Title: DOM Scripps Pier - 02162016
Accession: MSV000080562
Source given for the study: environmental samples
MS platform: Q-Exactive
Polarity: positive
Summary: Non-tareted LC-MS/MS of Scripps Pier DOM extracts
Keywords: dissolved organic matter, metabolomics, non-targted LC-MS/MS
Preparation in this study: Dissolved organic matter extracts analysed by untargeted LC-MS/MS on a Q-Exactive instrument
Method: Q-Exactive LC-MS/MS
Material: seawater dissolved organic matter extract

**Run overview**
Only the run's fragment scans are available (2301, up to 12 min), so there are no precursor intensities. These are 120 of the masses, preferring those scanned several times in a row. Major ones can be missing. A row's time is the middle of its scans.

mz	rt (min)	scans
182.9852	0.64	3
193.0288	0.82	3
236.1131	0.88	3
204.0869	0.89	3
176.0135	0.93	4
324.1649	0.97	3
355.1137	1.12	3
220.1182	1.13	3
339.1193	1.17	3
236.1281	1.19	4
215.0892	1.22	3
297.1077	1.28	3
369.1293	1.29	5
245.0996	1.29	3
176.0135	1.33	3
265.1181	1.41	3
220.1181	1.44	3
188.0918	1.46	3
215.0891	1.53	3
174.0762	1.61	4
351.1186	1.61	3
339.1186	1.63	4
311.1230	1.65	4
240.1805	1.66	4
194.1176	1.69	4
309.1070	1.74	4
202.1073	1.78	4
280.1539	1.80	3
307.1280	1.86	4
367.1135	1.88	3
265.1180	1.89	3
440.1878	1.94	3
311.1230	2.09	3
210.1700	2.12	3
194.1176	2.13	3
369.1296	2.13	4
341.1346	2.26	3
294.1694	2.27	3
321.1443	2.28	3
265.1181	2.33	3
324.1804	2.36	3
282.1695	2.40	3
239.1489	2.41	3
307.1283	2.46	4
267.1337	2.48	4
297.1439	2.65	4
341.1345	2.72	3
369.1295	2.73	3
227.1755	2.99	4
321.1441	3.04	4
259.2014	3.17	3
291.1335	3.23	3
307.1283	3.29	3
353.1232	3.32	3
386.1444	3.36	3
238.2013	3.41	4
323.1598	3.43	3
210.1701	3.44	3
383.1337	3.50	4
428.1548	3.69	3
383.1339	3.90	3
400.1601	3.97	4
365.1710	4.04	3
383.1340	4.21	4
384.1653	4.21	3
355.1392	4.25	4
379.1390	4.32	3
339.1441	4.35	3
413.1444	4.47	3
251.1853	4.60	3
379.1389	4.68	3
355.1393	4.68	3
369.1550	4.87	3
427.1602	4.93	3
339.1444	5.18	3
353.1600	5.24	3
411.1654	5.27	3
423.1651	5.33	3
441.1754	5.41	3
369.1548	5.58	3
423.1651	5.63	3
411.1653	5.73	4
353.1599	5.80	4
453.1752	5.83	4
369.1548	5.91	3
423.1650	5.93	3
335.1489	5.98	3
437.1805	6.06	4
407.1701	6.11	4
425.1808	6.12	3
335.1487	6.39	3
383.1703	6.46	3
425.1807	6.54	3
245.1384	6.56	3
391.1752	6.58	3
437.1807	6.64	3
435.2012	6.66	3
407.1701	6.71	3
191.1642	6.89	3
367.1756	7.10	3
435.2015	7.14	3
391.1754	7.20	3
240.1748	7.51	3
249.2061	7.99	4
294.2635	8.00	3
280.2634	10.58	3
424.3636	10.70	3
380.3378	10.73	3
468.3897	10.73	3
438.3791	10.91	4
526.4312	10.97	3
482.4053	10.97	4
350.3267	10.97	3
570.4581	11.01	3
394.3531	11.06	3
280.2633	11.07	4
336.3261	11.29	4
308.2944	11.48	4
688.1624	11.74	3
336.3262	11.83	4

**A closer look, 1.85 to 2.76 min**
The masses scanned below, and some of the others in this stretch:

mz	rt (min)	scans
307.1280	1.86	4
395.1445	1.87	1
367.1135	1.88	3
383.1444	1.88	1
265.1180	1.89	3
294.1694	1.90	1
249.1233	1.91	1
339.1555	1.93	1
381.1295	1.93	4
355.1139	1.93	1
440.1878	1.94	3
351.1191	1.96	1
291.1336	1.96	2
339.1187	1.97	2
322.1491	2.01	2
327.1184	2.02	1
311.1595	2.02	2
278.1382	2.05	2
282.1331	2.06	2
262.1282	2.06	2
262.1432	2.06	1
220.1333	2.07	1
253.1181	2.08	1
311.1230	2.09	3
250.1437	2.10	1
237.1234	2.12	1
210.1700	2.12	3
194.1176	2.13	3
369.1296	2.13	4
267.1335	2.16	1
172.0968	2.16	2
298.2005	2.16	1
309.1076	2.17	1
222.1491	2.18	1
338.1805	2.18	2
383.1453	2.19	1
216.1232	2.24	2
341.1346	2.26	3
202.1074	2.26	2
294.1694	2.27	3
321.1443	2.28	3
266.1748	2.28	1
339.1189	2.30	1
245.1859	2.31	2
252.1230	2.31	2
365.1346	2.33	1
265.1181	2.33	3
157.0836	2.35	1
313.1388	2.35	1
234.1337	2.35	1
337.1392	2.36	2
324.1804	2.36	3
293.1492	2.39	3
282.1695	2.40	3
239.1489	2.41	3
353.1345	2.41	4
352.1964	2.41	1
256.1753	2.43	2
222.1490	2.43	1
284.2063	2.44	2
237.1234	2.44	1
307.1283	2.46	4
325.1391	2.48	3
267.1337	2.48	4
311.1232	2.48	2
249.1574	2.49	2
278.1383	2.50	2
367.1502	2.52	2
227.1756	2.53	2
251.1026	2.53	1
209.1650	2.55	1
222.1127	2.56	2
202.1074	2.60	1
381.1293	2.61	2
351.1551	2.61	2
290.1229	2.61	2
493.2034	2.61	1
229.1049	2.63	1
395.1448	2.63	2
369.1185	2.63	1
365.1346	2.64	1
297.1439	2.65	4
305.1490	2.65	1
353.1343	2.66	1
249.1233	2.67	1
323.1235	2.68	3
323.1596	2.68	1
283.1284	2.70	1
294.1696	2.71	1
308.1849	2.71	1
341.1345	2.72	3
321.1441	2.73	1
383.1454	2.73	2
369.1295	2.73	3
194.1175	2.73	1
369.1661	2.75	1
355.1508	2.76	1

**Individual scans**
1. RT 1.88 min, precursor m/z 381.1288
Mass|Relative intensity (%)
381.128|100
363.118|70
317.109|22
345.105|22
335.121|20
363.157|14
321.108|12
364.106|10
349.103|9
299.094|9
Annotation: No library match. Formula: undetermined. Losses from the precursor: H2O to 363.118, CH4O to 349.103, C2H4O2 to 321.108.

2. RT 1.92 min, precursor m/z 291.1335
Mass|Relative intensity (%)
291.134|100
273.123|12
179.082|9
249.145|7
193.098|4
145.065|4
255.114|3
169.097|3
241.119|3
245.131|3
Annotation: Likely formula C15H18N2O4 ([M+H]+, ion C15H19N2O4+).
Peaks:
- 291.134 = C15H19N2O4+ precursor
- 273.123 = C15H17N2O3+ (H2O lost)
- 241.119 = C11H17N2O4+ (C4H2 lost)
- 193.098 = C10H13N2O2+ (C5H6O2 lost)
- 179.082 = C9H11N2O2+ (C6H8O2 lost)
- 169.097 = C8H13N2O2+ (C7H6O2 lost)
- 145.065 = C10H9O+ (C5H10N2O3 lost)

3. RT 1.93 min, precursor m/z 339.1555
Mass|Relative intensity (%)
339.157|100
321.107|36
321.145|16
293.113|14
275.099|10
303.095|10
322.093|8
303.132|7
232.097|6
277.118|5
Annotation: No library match. Formula: undetermined. Losses from the precursor: H2O to 321.145, C2H6O to 293.113.

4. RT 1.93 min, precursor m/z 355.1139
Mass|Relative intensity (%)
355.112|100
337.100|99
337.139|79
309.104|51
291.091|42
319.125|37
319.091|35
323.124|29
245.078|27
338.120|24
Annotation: Best ion formula, uncertain: C15H19N2O8+. A better scan would help confirm this.

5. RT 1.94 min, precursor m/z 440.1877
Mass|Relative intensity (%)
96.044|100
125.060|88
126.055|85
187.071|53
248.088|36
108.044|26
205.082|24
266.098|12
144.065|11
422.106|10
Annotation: Likely formula C16H29N3O11 ([M+H]+, ion C16H30N3O11+).
Peaks:
- 266.098 = C8H16N3O7+ (C8H14O4 lost)
- 248.088 = C8H14N3O6+ (C8H16O5 lost)
- 205.082 = C7H13N2O5+
- 187.071 = C7H11N2O4+
- 144.065 = C6H10NO3+
- 126.055 = C6H8NO2+
- 125.060 = C7H9O2+
- 108.044 = C6H6NO+
- 96.044 = C5H6NO+

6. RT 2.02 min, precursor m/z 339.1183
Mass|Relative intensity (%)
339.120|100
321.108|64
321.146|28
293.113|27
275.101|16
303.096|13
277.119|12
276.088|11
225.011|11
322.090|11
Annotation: Likely formula C15H18N2O7 ([M+H]+, ion C15H19N2O7+).
Peaks:
- 339.120 = C15H19N2O7+ precursor
- 321.108 = C15H17N2O6+ (H2O lost)
- 293.113 = C14H17N2O5+ (CH2O2 lost)
- 277.119 = C14H17N2O4+ (CH2O3 lost)
- 276.088 = C14H14NO5+ (CH5NO2 lost)

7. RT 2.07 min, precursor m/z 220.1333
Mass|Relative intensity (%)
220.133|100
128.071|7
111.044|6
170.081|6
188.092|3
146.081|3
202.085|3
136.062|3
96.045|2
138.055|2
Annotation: Likely formula C13H17NO2 ([M+H]+, ion C13H18NO2+).
Peaks:
- 220.133 = C13H18NO2+ precursor
- 138.055 = C7H8NO2+ (C6H10 lost)
- 128.071 = C6H10NO2+ (C7H8 lost)
- 111.044 = C6H7O2+ (C7H11N lost)
- 96.045 = C5H6NO+ (C8H12O lost)

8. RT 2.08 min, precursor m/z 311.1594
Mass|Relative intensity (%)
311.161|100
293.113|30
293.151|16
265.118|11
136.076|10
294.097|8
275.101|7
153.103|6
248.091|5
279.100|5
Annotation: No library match. Formula: undetermined. Losses from the precursor: C2H6O to 265.118. Low-mass fragments fit 153.103 C8H13N2O+, 136.076 C8H10NO+. Commonly read as 136.076 (tyrosine immonium), though other structures fit.

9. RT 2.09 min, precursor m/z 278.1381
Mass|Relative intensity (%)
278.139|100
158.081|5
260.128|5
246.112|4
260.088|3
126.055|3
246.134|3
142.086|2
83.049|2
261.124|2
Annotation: Best ion formula, uncertain: C15H20NO4+.
Peaks:
- 278.139 = C15H20NO4+ precursor
- 260.128 = C15H18NO3+ (H2O lost)
- 246.112 = C14H16NO3+ (CH4O lost)
- 158.081 = C7H12NO3+ (C8H8O lost)
- 142.086 = C7H12NO2+ (C8H8O2 lost)
- 126.055 = C6H8NO2+ (C9H12O2 lost)
- 83.049 = C5H7O+ (C10H13NO3 lost)

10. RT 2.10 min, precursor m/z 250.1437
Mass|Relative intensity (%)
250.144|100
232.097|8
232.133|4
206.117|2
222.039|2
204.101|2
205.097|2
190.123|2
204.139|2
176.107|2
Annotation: The ion is C14H20NO3+.

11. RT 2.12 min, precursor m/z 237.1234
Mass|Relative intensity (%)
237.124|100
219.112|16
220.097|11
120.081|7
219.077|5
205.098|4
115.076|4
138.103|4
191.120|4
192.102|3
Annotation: Best ion formula, uncertain: C12H17N2O3+.
Peaks:
- 237.124 = C12H17N2O3+ precursor
- 220.097 = C12H14NO3+ (NH3 lost)
- 205.098 = C11H13N2O2+ (CH4O lost)
- 192.102 = C11H14NO2+ (CH3NO lost)
- 120.081 = C8H10N+ (C4H7NO3 lost)
- 115.076 = C6H11O2+ (C6H6N2O lost)

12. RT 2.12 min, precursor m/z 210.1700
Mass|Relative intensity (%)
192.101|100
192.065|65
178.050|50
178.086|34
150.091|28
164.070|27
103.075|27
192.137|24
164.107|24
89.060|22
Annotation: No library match. Formula: undetermined.

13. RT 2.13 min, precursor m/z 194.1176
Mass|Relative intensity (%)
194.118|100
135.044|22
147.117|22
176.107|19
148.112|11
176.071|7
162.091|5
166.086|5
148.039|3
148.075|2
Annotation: The ion is C11H16NO2+.
Peaks:
- 194.118 = C11H16NO2+ precursor
- 176.107 = C11H14NO+ (H2O lost)
- 166.086 = C9H12NO2+ (C2H4 lost)
- 162.091 = C10H12NO+ (CH4O lost)
- 148.112 = C10H14N+ (CH2O2 lost)
- 148.075 = C9H10NO+ (C2H6O lost)
- 135.044 = C8H7O2+ (C3H9N lost)

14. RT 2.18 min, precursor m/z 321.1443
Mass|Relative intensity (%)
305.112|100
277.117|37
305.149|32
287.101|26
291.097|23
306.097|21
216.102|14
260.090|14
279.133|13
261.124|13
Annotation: The ion is C16H21N2O5+. A better scan would help confirm this.

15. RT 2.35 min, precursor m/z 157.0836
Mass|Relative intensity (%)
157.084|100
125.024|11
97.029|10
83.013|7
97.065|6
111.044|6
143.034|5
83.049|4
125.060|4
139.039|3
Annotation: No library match. Formula: undetermined. Low-mass fragments fit 111.044 C6H7O2+, 97.029 C5H5O2+, 83.049 C5H7O+, 83.013 C4H3O2+.

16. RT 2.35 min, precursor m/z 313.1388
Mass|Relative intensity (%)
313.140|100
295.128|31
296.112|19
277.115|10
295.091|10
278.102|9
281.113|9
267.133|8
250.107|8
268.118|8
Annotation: The ion is C14H21N2O6+.
Peaks:
- 313.140 = C14H21N2O6+ precursor
- 281.113 = C13H17N2O5+ (CH4O lost)
- 278.102 = C14H16NO5+ (H2O + NH3 lost)
- 268.118 = C13H18NO5+ (CH3NO lost)
- 267.133 = C13H19N2O4+ (CH2O2 lost)

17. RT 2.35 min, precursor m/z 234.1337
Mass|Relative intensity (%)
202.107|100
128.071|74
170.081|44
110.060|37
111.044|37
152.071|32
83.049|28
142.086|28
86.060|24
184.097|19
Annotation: Tentatively N-(4-hydroxy-5,6-dimethoxy-2-methyloxan-3-yl)acetamide, COC1OC(C)C(NC(C)=O)C(O)C1OC or a related isomer (C10H19NO5, [M+H]+). Likely class: Organooxygen compounds.
Peaks:
- 202.107 = C9H16NO4+ (CH4O lost)
- 184.097 = C9H14NO3+
- 170.081 = C8H12NO3+
- 152.071 = C8H10NO2+
- 142.086 = C7H12NO2+ (C3H8O3 lost)
- 128.071 = C6H10NO2+ (C4H10O3 lost)
- 111.044 = C6H7O2+
- 110.060 = C6H8NO+
- 86.060 = C4H8NO+ (C6H12O4 lost)
- 83.049 = C5H7O+ (C5H13NO4 lost)

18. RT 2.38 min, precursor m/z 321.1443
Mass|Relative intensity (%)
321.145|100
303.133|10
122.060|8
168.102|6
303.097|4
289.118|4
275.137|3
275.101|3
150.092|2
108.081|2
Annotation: The ion is C16H21N2O5+.
Peaks:
- 321.145 = C16H21N2O5+ precursor
- 289.118 = C15H17N2O4+ (CH4O lost)
- 168.102 = C9H14NO2+ (C7H7NO3 lost)
- 150.092 = C9H12NO+ (C7H9NO4 lost)
- 122.060 = C7H8NO+ (C9H13NO4 lost)
- 108.081 = C7H10N+

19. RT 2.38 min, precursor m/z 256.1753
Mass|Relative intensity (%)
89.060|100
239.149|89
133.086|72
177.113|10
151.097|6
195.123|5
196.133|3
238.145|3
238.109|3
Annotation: C10H22O6, seen as [M+NH4]+; assigned to pentaethylene glycol, OCCOCCOCCOCCOCCO. Likely class: Organooxygen compounds.
Peaks:
- 239.149 = C10H23O6+ (NH3 lost)
- 195.123 = C8H19O5+ (C2H7NO lost)
- 177.113 = C8H17O4+
- 151.097 = C6H15O4+ (C4H11NO2 lost)
- 133.086 = C6H13O3+
- 89.060 = C4H9O2+
Candidates for C10H22O6 [M+NH4]+, with the chance of each:
- pentaethylene glycol, OCCOCCOCCOCCOCCO (91%)
- not listed (9%)

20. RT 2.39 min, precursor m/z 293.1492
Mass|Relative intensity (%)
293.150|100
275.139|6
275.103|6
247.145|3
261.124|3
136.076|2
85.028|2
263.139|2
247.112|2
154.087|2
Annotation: Best ion formula, uncertain: C15H21N2O4+.
Peaks:
- 293.150 = C15H21N2O4+ precursor
- 275.139 = C15H19N2O3+ (H2O lost)
- 263.139 = C14H19N2O3+ (CH2O lost)
- 261.124 = C14H17N2O3+ (CH4O lost)
- 247.145 = C14H19N2O2+ (CH2O2 lost)
- 154.087 = C8H12NO2+ (C7H9NO2 lost)
- 136.076 = C8H10NO+ (C7H11NO3 lost)
- 85.028 = C4H5O2+

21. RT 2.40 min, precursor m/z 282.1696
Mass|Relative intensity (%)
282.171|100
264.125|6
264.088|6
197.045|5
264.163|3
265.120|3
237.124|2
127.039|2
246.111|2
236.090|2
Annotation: The ion is C15H24NO4+. A better scan would help confirm this.

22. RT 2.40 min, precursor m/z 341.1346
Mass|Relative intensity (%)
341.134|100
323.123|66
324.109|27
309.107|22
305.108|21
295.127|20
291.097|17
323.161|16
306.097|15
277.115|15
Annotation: The ion is C15H21N2O7+. Another ion of the same compound would help confirm this.
Peaks:
- 341.134 = C15H21N2O7+ precursor
- 324.109 = C15H18NO7+ (NH3 lost)
- 306.097 = C15H16NO6+ (H2O + NH3 lost)

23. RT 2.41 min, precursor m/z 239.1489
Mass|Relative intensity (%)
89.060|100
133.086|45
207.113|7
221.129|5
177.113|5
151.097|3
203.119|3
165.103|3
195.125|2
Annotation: Elutes with scan 19, and the two masses fit one molecule, C10H22O6, as [M+NH4]+ there and [M+H]+ here. Likely pentaethylene glycol, OCCOCCOCCOCCOCCO (C10H22O6, [M+H]+). Likely class: Organooxygen compounds.
Peaks:
- 177.113 = C8H17O4+ (C2H6O2 lost)
- 133.086 = C6H13O3+ (C4H10O3 lost)
- 89.060 = C4H9O2+ (C6H14O4 lost)
Candidates for C10H22O6 [M+H]+, with the chance of each:
- pentaethylene glycol, OCCOCCOCCOCCOCCO (83%)
- not listed (17%)

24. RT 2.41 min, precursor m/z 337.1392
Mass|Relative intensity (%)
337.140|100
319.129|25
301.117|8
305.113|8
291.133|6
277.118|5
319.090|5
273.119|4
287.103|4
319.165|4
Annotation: Likely formula C16H20N2O6 ([M+H]+, ion C16H21N2O6+).
Peaks:
- 337.140 = C16H21N2O6+ precursor
- 319.129 = C16H19N2O5+ (H2O lost)
- 305.113 = C15H17N2O5+ (CH4O lost)
- 287.103 = C15H15N2O4+
- 277.118 = C14H17N2O4+ (C2H4O2 lost)

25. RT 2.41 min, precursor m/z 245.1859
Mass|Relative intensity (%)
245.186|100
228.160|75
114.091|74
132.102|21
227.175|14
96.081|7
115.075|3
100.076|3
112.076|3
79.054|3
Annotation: Likely N-(6-aminohexanoyl)-6-aminohexanoic acid, NCCCCCC(=O)NCCCCCC(=O)O (C12H24N2O3, [M+H]+). Likely class: Fatty Acyls.
Peaks:
- 245.186 = C12H25N2O3+ precursor
- 228.160 = C12H22NO3+ (NH3 lost)
- 227.175 = C12H23N2O2+ (H2O lost)
- 132.102 = C6H14NO2+ (C6H11NO lost)
- 115.075 = C6H11O2+ (C6H14N2O lost)
- 114.091 = C6H12NO+ (C6H13NO2 lost)
- 112.076 = C6H10NO+ (C6H15NO2 lost)
- 100.076 = C5H10NO+ (C7H15NO2 lost)
- 96.081 = C6H10N+ (C6H15NO3 lost)
- 79.054 = C6H7+
Candidates for C12H24N2O3 [M+H]+, with the chance of each:
- N-(6-aminohexanoyl)-6-aminohexanoic acid, NCCCCCC(=O)NCCCCCC(=O)O (74%)
- not listed (26%)

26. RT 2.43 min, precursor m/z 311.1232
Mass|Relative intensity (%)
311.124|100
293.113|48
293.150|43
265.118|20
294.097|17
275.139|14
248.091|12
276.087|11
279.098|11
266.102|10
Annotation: Likely formula C14H18N2O6 ([M+H]+, ion C14H19N2O6+).
Peaks:
- 311.124 = C14H19N2O6+ precursor
- 294.097 = C14H16NO6+ (NH3 lost)
- 293.113 = C14H17N2O5+ (H2O lost)
- 279.098 = C13H15N2O5+ (CH4O lost)
- 276.087 = C14H14NO5+ (H2O + NH3 lost)
- 265.118 = C13H17N2O4+ (CH2O2 lost)
- 248.091 = C13H14NO4+ (CH5NO2 lost)

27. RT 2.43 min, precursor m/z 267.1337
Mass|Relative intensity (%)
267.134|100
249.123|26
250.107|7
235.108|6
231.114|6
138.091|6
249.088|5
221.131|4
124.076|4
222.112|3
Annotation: Likely formula C13H18N2O4 ([M+H]+, ion C13H19N2O4+).
Peaks:
- 267.134 = C13H19N2O4+ precursor
- 249.123 = C13H17N2O3+ (H2O lost)
- 235.108 = C12H15N2O3+ (CH4O lost)
- 222.112 = C12H16NO3+ (CH3NO lost)
- 138.091 = C8H12NO+ (C5H7NO3 lost)
- 124.076 = C7H10NO+ (C6H9NO3 lost)

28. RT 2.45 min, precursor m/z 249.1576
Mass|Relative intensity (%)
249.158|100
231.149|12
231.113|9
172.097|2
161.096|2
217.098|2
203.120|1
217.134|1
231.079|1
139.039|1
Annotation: The ion is C12H22N2NaO2+. Another ion of the same compound would help confirm this.

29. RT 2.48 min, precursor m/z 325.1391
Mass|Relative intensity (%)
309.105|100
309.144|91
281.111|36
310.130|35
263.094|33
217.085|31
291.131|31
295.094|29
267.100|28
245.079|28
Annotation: The ion is C15H21N2O6+. A better scan would help confirm this.

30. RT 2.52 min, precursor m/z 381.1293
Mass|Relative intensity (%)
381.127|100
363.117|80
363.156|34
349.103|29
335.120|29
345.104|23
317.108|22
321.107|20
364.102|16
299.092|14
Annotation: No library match. Formula: undetermined. Losses from the precursor: NH3 to 364.102, CH4O to 349.103, C2H4O2 to 321.107.

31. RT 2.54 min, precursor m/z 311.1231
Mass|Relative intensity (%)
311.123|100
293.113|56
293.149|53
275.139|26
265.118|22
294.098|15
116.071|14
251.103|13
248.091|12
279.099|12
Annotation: Tentatively NC(=O)CCC(NC(Cc1ccc(O)cc1)C(=O)O)C(=O)O or a related isomer (C14H18N2O6, [M+H]+). Likely class: Carboxylic acids and derivatives.
Peaks:
- 311.123 = C14H19N2O6+ precursor
- 294.098 = C14H16NO6+ (NH3 lost)
- 293.113 = C14H17N2O5+ (H2O lost)
- 265.118 = C13H17N2O4+ (CH2O2 lost)
- 251.103 = C12H15N2O4+ (C2H4O2 lost)
- 248.091 = C13H14NO4+ (CH5NO2 lost)
- 116.071 = C5H10NO2+ (C9H9NO4 lost)

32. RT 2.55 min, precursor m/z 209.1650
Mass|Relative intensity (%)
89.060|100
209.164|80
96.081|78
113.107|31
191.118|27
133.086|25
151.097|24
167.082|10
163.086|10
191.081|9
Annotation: The ion is C12H21N2O+. Another ion of the same compound would help confirm this.

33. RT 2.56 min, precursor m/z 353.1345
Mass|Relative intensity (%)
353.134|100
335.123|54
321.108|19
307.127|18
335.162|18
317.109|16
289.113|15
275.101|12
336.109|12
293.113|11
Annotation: Best ion formula, uncertain: C16H21N2O7+.
Peaks:
- 353.134 = C16H21N2O7+ precursor
- 336.109 = C16H18NO7+ (NH3 lost)
- 335.123 = C16H19N2O6+ (H2O lost)
- 321.108 = C15H17N2O6+ (CH4O lost)
- 293.113 = C14H17N2O5+ (C2H4O2 lost)
- 275.101 = C11H17NO7+•

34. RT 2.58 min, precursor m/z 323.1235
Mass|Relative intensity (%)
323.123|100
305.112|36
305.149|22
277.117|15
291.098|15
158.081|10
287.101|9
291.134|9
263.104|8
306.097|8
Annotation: The ion is C15H19N2O6+.

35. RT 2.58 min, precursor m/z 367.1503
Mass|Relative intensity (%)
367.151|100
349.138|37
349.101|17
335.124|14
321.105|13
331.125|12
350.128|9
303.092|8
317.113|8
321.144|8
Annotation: Best ion formula, uncertain: C17H23N2O7+. Another ion of the same compound would help confirm this.
Peaks:
- 367.151 = C17H23N2O7+ precursor
- 335.124 = C16H19N2O6+ (CH4O lost)
- 321.144 = C16H21N2O5+ (CH2O2 lost)
- 317.113 = C16H17N2O5+

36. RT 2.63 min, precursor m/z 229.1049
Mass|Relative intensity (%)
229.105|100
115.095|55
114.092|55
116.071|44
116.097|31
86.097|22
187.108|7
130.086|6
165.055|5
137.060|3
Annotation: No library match. Formula: undetermined. Low-mass fragments fit 86.097 C5H12N+. Commonly read as 86.097 (leucine or isoleucine immonium), though other structures fit.

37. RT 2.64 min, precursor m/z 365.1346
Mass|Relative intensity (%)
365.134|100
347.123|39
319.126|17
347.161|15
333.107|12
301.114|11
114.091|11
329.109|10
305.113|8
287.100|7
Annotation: Best ion formula, uncertain: C17H21N2O7+. Another ion of the same compound would help confirm this.

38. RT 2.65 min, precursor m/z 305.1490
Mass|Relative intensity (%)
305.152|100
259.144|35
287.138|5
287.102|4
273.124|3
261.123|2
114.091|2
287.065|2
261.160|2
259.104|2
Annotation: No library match. Candidate ion formulas, none certain: C16H21N2O4+, score 0.73. If right, neutral C16H20N2O4, [M+H]+. Under C16H21N2O4+: fragments: 287.138 C16H19N2O3+, 273.124 C15H17N2O3+, 261.160 C15H21N2O2+, 261.123 C14H17N2O3+, 259.144 C15H19N2O2+, 114.091 C6H12NO+. Losses from the precursor: H2O to 287.138, CH2O2 to 259.144.

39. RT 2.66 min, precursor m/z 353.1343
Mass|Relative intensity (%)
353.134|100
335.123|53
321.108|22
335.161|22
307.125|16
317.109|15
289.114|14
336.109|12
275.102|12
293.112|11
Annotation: Best ion formula, uncertain: C16H21N2O7+.

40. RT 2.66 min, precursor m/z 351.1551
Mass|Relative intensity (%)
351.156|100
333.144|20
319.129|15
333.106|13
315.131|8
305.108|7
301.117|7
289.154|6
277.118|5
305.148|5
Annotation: Best ion formula, uncertain: C17H23N2O6+.
Peaks:
- 351.156 = C17H23N2O6+ precursor
- 333.144 = C17H21N2O5+ (H2O lost)
- 319.129 = C16H19N2O5+ (CH4O lost)
- 289.154 = C16H21N2O3+ (CH2O3 lost)
- 277.118 = C14H17N2O4+ (C3H6O2 lost)

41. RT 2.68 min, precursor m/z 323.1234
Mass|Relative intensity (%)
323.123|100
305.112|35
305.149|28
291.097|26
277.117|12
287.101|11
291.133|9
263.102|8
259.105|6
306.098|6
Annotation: The ion is C15H19N2O6+.

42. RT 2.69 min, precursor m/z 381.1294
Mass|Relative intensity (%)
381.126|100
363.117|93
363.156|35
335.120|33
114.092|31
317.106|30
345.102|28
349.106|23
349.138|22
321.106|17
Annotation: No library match. Formula: undetermined. Low-mass fragments fit 114.092 C6H12NO+.

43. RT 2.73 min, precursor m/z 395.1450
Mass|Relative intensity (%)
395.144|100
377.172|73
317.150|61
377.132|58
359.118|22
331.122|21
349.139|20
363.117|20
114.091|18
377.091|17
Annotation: Best ion formula, uncertain: C18H23N2O8+.

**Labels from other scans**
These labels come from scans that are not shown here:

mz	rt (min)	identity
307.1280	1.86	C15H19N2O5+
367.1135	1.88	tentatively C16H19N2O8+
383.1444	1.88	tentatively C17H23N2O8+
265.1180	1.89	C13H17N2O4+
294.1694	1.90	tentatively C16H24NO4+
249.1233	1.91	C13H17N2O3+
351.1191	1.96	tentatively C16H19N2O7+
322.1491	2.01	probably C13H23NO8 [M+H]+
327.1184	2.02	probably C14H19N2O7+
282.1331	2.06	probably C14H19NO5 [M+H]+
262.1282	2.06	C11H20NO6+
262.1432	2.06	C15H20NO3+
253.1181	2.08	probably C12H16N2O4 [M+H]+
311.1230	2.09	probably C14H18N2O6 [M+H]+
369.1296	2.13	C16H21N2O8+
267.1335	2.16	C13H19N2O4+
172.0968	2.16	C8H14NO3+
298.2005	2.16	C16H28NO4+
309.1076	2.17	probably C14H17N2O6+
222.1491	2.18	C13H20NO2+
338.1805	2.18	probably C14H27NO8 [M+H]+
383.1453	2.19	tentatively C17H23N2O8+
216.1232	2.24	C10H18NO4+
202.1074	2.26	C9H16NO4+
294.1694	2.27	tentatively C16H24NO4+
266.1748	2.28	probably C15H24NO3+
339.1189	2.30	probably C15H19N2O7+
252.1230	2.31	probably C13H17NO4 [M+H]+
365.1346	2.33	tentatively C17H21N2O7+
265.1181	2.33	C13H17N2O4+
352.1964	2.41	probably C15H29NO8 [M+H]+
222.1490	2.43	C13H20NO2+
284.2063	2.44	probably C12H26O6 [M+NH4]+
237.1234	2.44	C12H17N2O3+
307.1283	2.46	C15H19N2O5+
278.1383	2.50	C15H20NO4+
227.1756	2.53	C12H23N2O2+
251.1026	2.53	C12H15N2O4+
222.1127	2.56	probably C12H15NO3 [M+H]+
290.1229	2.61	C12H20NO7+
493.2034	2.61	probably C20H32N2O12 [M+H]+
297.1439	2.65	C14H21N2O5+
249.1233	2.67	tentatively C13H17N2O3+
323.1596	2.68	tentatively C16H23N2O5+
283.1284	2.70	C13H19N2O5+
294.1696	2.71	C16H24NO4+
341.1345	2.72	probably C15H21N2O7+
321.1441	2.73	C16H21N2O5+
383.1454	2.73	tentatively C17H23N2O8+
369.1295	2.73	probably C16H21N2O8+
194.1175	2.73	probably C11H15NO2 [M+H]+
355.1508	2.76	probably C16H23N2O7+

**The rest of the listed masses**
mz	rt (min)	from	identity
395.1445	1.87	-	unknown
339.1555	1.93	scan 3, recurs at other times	unknown (perhaps background, or a peak's tail)
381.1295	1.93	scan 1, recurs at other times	unknown (perhaps background, or a peak's tail)
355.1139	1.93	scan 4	tentatively C15H19N2O8+
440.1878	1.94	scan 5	probably C16H29N3O11 [M+H]+
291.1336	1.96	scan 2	probably C15H18N2O4 [M+H]+
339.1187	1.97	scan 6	probably C15H18N2O7 [M+H]+
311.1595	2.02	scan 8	unknown
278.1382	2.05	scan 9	tentatively C15H20NO4+
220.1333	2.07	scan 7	probably C13H17NO2 [M+H]+
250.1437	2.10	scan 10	probably C14H20NO3+
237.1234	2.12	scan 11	tentatively C12H17N2O3+
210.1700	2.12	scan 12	unknown
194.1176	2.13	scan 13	C11H16NO2+
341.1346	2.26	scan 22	probably C15H21N2O7+
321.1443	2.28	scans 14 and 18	probably C16H21N2O5+
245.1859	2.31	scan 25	likely N-(6-aminohexanoyl)-6-aminohexanoic acid, C12H24N2O3 [M+H]+, usually a lab contaminant
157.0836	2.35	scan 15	unknown
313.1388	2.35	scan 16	C14H21N2O6+
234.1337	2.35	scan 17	tentatively N-(4-hydroxy-5,6-dimethoxy-2-methyloxan-3-yl)acetamide or an isomer, C10H19NO5 [M+H]+
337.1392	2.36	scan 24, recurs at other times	probably C16H20N2O6 [M+H]+ (perhaps background, or a peak's tail)
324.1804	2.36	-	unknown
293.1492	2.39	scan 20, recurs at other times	tentatively C15H21N2O4+ (perhaps background, or a peak's tail)
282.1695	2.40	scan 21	probably C15H24NO4+
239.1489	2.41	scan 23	likely pentaethylene glycol, C10H22O6 [M+H]+, usually a lab contaminant
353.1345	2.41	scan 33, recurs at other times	tentatively C16H21N2O7+ (perhaps background, or a peak's tail)
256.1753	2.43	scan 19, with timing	probably [M+NH4]+ of the molecule that gives 239.1489 (likely pentaethylene glycol), usually a lab contaminant
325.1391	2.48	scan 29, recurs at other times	probably C15H21N2O6+ (perhaps background, or a peak's tail)
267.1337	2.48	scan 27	probably C13H18N2O4 [M+H]+
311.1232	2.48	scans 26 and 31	tentatively NC(=O)CCC(NC(Cc1ccc(O)cc1)C(=O)O)C(=O)O or an isomer, C14H18N2O6 [M+H]+
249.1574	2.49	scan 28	probably C12H22N2NaO2+
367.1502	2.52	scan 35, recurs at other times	tentatively C17H23N2O7+ (perhaps background, or a peak's tail)
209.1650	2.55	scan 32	probably C12H21N2O+
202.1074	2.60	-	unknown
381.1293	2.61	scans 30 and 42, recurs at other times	unknown (perhaps background, or a peak's tail)
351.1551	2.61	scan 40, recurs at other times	tentatively C17H23N2O6+ (perhaps background, or a peak's tail)
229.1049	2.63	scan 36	unknown
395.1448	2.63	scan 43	tentatively C18H23N2O8+
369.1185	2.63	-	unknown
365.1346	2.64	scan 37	tentatively C17H21N2O7+
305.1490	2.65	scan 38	unknown
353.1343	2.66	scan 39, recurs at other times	tentatively C16H21N2O7+ (perhaps background, or a peak's tail)
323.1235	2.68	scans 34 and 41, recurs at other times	probably C15H19N2O6+ (perhaps background, or a peak's tail)
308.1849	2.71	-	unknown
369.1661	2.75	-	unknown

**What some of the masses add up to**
- At 2.41 min, 2 masses probably come from one molecule, likely pentaethylene glycol (C10H22O6), usually a lab contaminant: 239.1489 [M+H]+ and 256.1753 [M+NH4]+.